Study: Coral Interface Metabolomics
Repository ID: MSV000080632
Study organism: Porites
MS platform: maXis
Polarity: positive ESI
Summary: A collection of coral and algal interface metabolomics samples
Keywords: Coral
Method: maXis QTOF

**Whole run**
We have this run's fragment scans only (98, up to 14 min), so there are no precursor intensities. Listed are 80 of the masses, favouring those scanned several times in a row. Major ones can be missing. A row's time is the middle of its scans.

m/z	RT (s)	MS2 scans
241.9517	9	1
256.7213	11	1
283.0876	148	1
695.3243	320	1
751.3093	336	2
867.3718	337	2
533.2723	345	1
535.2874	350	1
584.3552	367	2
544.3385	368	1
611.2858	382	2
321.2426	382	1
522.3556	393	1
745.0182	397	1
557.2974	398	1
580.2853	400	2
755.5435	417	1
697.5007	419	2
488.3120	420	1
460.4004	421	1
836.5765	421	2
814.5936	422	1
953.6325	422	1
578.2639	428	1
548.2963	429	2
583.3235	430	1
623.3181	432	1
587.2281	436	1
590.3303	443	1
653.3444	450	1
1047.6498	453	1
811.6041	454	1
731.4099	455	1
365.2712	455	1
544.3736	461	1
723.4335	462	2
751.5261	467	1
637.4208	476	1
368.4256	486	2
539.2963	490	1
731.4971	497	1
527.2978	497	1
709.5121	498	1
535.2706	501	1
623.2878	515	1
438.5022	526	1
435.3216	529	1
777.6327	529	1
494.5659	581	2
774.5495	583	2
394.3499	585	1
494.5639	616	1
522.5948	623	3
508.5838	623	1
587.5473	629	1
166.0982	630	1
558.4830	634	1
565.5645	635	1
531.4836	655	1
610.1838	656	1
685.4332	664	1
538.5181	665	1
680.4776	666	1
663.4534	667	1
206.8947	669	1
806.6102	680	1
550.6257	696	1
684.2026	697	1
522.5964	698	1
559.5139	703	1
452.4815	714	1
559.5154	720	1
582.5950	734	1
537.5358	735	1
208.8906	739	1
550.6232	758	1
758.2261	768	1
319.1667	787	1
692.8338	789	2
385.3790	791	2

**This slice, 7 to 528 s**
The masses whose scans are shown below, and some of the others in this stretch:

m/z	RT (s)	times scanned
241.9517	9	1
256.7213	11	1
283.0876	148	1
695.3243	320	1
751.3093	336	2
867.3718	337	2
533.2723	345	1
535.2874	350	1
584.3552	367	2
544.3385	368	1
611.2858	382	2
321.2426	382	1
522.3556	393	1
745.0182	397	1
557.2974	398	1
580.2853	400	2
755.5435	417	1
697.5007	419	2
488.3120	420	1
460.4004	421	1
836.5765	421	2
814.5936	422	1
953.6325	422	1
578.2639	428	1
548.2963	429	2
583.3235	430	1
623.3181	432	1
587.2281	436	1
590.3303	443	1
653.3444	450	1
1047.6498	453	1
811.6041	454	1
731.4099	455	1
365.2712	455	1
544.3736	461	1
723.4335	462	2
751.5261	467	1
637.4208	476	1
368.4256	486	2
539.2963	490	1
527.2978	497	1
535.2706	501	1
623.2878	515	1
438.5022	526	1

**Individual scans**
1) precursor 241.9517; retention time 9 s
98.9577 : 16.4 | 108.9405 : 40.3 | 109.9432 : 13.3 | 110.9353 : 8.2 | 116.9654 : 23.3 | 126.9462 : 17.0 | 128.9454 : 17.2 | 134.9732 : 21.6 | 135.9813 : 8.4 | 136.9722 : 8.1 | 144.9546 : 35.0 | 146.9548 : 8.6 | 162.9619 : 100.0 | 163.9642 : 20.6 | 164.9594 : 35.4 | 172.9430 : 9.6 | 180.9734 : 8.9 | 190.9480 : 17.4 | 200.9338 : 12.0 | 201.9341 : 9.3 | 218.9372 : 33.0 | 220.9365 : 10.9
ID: Reads as inorganic or metal-containing ion. (p = 0.65)

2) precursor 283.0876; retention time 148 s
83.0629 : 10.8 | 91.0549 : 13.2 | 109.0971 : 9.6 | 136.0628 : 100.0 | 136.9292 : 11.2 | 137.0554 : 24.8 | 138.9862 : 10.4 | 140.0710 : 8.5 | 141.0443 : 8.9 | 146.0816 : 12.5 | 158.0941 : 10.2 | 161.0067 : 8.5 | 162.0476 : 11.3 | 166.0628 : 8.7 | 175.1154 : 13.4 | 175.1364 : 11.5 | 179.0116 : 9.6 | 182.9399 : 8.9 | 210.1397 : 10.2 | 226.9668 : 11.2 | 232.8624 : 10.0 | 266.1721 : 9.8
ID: By mass alone: 141.0443 C9H5N2+, 140.0710 C7H10NO2+, 91.0549 C7H7+.

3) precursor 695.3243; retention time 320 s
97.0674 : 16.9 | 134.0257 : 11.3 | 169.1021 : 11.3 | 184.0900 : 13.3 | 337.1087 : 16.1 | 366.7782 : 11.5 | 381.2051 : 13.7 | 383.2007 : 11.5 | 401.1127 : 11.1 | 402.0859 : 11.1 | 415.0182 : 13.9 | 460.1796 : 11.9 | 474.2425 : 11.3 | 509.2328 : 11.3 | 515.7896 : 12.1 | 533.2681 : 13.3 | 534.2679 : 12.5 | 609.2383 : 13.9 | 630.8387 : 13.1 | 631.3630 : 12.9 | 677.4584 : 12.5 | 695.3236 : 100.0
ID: Tentative composition C33H52NaO14+. This scan alone may not settle the call.

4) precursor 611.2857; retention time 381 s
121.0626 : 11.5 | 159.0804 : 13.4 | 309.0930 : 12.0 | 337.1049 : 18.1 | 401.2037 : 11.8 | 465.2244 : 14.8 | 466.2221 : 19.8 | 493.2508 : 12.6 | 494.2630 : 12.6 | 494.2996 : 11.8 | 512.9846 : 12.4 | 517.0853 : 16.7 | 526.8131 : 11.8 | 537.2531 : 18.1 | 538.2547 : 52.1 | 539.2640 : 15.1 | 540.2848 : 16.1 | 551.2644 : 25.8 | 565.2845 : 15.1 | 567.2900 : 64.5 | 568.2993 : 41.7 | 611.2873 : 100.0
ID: Mass differences fit C2H4O2 to 551.2644. Fragments: 551.2644 C33H35N4O4+, 540.2848 C33H38N3O4+, 466.2221 C27H32NO6+. Ion C35H39N4O6+, likely [M+H]+ of C35H38N4O6; structure open.

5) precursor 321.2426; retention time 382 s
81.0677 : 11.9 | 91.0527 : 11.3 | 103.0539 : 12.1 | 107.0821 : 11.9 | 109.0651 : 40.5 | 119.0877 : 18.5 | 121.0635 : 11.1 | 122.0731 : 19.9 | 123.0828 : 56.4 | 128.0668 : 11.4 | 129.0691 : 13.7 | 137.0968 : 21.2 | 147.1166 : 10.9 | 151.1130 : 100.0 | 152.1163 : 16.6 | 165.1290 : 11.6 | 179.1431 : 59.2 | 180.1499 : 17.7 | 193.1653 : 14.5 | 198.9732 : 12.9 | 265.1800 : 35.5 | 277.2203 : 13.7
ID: Mass differences fit C4H8 to 265.1800. Fragment formulas: 265.1800 C16H25O3+, 179.1431 C12H19O+, 109.0651 C7H9O+. Ion C20H33O3+, likely [M+H]+ of C20H32O3; structure open.

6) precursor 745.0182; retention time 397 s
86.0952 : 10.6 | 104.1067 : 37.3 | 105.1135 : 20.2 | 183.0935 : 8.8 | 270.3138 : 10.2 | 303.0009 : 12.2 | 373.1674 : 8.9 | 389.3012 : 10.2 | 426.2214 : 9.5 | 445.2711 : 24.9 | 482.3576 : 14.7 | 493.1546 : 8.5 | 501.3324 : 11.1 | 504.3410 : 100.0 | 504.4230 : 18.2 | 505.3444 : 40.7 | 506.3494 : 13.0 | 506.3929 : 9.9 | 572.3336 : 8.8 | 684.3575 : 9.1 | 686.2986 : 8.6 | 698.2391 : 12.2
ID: By mass alone: 105.1135 C3H13N4+, 104.1067 C5H14NO+.

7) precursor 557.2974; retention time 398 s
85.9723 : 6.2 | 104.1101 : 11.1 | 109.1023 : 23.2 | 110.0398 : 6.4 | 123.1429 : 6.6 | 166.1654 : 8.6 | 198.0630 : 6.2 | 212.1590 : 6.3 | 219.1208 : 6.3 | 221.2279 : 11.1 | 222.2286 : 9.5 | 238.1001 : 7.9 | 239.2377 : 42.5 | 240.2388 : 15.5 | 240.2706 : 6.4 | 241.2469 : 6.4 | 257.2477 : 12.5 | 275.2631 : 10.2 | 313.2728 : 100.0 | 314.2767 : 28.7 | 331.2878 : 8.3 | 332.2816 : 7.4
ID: Fragments: 313.2728 C19H37O3+, 257.2477 C16H33O2+, 239.2377 C16H31O+, 219.1208 C14H19S+. Tentatively the lipid SQMG 16:0 (C25H48O11S, [M+H]+). (p = 0.52)

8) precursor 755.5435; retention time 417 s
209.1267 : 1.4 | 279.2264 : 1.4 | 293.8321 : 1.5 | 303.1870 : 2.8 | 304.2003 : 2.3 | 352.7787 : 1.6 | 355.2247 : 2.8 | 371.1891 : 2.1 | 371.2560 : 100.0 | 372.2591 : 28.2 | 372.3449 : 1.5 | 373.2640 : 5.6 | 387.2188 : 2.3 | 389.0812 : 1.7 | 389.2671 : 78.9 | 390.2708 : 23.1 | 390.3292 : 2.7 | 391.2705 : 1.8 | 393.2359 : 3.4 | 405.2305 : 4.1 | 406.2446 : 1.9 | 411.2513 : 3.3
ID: Tentative composition C44H76NaO8+. (p = 0.51)

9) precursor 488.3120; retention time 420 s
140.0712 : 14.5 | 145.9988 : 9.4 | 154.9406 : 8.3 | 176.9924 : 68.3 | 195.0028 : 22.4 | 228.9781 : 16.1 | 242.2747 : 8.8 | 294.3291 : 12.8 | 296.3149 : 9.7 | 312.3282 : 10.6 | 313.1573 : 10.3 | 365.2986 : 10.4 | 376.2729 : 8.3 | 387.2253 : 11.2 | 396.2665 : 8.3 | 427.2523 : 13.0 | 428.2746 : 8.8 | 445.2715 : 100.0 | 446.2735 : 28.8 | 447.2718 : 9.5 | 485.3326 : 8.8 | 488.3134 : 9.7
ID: Peaks explained: 396.2665 C22H39NO3P+, 387.2253 C18H37NaO5P+, 195.0028 C3H9NaO6P+, 176.9924 C3H7NaO5P+, 140.0712 C7H10NO2+. Tentative composition C23H48NNaO6P+.

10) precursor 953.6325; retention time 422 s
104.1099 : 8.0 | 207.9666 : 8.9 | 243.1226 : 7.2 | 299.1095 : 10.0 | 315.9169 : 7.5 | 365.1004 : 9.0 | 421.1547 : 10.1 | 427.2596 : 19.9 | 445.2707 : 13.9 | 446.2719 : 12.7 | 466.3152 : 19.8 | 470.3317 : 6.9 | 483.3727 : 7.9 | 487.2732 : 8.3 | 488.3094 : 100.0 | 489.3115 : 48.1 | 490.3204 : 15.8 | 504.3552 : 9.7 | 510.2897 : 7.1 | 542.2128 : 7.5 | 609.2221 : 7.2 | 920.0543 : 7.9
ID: Tentatively the lipid LPE O-18:1 (C23H48NO6P, [2M+Na]+). Another ion of the same compound would help confirm this. (p = 0.62)

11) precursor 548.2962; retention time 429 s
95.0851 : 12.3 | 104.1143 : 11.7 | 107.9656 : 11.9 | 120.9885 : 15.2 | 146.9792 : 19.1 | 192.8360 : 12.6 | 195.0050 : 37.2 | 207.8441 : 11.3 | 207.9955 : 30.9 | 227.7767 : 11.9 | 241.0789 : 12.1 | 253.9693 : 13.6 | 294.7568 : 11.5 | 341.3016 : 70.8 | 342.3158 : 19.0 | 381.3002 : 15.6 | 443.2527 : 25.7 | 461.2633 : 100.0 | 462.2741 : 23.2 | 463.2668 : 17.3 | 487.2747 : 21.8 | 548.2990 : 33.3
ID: Fragment formulas: 461.2633 C21H43NaO7P+, 443.2527 C21H41NaO6P+. Tentatively the lipid LPS 18:0 (C24H48NO9P, [M+Na]+).

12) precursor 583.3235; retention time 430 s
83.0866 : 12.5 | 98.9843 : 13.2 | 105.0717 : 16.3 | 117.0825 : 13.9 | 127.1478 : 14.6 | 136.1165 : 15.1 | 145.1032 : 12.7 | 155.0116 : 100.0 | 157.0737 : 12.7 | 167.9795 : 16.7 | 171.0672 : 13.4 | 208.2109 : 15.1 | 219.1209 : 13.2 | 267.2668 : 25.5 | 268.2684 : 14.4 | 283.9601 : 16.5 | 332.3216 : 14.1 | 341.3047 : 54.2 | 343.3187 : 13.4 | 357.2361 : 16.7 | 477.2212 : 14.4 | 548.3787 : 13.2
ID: Tentative composition C27H52O11P+. Another ion of the same compound would help confirm this.

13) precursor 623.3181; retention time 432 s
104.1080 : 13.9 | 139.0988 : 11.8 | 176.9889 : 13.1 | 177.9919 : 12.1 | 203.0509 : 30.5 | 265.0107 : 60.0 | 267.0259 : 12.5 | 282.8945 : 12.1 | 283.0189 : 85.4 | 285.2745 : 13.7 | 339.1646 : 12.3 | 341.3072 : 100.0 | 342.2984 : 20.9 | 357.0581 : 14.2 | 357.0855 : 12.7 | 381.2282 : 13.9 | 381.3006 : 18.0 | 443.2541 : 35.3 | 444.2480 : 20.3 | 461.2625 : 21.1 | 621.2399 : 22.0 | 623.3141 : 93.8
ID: Mass differences fit C6H12O6 to 443.2541. Assigned ions: 461.2625 C21H43NaO7P+, 443.2541 C21H41NaO6P+, 381.3006 C23H41O4+, 357.0581 C11H18O11P+, 339.1646 C14H27O9+, 283.0189 C6H13NaO9P+. Tentative composition C27H53NaO12P+.

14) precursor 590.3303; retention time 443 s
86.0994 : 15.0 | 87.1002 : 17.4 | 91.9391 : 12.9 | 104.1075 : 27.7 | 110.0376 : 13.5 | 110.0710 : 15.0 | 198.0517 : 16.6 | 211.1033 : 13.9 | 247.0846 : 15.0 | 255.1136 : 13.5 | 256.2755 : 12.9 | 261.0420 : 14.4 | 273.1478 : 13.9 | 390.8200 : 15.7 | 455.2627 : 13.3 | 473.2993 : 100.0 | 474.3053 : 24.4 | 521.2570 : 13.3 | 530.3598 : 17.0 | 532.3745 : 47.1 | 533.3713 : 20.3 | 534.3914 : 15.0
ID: By mass alone: 110.0710 C5H8N3+, 104.1075 C5H14NO+.

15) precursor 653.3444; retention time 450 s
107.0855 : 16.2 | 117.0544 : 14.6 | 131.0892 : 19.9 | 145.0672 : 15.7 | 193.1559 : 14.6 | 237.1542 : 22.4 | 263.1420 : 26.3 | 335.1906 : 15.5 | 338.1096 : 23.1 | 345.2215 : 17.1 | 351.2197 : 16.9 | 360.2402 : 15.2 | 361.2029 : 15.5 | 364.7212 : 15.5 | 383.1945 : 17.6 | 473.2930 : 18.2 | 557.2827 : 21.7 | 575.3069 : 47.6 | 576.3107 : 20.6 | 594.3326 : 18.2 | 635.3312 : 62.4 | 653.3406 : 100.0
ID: By mass alone: 117.0544 C5H9O3+, 107.0855 C8H11+.

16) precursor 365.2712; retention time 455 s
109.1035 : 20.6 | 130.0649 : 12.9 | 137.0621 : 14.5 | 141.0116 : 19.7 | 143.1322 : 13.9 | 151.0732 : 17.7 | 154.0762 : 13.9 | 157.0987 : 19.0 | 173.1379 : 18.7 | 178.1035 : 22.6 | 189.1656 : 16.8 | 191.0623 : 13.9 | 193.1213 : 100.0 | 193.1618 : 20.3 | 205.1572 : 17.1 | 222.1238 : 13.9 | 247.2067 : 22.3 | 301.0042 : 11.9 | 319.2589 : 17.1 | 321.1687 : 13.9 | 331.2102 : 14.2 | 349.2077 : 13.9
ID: By mass alone: 130.0649 C9H8N+.

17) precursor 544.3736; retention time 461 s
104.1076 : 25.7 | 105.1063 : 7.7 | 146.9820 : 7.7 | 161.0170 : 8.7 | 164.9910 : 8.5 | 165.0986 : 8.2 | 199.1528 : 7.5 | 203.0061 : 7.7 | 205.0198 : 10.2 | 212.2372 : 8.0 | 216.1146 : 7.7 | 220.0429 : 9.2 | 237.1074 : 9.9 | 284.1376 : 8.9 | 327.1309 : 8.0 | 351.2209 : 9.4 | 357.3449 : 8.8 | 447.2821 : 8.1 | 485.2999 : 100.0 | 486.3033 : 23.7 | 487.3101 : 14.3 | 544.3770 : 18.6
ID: Mass differences fit C3H9N to 485.2999. Tentatively the lipid LPC O-19:1 (C27H56NO6P, [M+Na]+). (p = 0.58)

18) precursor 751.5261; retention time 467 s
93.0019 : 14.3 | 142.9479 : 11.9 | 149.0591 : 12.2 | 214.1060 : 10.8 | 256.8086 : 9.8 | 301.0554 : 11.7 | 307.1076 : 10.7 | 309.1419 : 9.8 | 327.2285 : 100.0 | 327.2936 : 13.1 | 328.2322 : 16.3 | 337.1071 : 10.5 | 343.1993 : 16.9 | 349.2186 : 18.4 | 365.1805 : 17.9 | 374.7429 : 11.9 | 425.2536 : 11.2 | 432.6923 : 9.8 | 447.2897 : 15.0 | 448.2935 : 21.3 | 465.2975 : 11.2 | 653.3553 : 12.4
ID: Not annotated.

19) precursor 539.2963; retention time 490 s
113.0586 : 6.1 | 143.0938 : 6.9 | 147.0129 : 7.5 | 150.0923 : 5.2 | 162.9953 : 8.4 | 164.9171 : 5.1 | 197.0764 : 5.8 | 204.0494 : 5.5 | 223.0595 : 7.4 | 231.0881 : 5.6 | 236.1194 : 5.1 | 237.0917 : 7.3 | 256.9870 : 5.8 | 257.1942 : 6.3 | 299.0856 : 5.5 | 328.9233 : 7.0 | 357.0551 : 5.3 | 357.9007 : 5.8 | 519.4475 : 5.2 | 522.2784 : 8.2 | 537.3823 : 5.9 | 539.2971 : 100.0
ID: Tentative composition C30H44NaO7+. This scan alone may not settle the call.

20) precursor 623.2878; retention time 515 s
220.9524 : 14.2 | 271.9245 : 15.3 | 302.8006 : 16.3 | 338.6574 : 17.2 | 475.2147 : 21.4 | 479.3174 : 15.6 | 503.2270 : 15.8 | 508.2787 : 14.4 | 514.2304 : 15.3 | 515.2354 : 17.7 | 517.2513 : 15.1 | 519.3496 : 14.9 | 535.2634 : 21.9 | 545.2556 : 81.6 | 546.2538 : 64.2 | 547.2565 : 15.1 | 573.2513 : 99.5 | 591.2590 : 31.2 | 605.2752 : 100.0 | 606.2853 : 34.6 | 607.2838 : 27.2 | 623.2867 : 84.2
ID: Fragment formulas: 605.2752 C35H42ClN2O5+, 573.2513 C34H38ClN2O4+. Tentative composition C35H44ClN2O6+. (p = 0.57).
Structure candidates for C35H43ClN2O6 [M+H]+, most likely first:
  COC1C=CC(C)CN(C)C(=O)CC(O)(C(=O)O)c2ccc3c(c2)N(CC2CCC21)CC1(CCCc2cc(Cl)ccc21)CO3: 0.09
  COC1C=CCCCN(C)C(=O)CC(O)(C(=O)O)c2ccc3c(c2)N(CC2CCC21)CC1(CCCc2cc(Cl)ccc21)CO3: 0.05
  COC1C=CCC(C)N(C)C(=O)CC(O)(C(=O)O)c2ccc3c(c2)N(CC2CCC21)CC1(CCCc2cc(Cl)ccc21)CO3: 0.05
  other: 0.81

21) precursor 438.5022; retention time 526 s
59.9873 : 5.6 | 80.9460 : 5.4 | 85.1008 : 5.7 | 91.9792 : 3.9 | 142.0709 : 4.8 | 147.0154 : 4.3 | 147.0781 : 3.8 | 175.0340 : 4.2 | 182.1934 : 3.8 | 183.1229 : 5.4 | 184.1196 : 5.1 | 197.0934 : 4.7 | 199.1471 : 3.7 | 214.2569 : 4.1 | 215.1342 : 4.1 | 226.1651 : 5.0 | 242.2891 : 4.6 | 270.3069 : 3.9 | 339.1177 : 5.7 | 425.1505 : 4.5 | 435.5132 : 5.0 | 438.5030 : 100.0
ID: Tentative composition C30H64N+. This scan alone may not settle the call.

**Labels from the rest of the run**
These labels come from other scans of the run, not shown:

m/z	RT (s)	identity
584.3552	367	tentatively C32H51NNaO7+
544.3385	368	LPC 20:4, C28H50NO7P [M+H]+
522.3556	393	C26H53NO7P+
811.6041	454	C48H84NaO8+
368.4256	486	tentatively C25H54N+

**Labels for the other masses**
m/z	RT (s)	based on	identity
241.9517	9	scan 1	probably an inorganic or metal-containing ion
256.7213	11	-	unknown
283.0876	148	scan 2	unknown
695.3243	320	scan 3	tentatively C33H52NaO14+
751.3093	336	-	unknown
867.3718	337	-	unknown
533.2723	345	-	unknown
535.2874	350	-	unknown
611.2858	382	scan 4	probably C35H38N4O6 [M+H]+
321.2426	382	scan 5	probably C20H32O3 [M+H]+
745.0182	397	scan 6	unknown
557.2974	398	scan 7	tentatively SQMG 16:0, C25H48O11S [M+H]+
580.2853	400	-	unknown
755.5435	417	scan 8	tentatively C44H76NaO8+
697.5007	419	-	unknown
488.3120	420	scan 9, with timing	probably [M+Na]+ of the molecule that gives 953.6325 (tentatively LPE O-18:1)
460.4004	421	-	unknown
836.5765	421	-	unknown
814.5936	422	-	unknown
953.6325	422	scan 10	tentatively LPE O-18:1, C23H48NO6P [2M+Na]+
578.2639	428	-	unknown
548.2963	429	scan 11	tentatively LPS 18:0, C24H48NO9P [M+Na]+
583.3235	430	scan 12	tentatively C27H52O11P+
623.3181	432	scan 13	tentatively C27H53NaO12P+
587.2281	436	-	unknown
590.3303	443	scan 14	unknown
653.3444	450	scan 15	unknown
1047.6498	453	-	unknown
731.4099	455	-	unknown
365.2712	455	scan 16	unknown
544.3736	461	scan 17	tentatively LPC O-19:1, C27H56NO6P [M+Na]+
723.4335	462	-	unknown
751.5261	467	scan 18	unknown
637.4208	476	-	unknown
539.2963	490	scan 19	tentatively C30H44NaO7+
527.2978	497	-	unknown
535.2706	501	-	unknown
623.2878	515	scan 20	tentatively C35H44ClN2O6+
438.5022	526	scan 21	tentatively C30H64N+

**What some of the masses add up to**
- At 422 s, 2 masses probably come from one molecule, tentatively LPE O-18:1 (C23H48NO6P): 953.6325 [2M+Na]+ and 488.3120 [M+Na]+.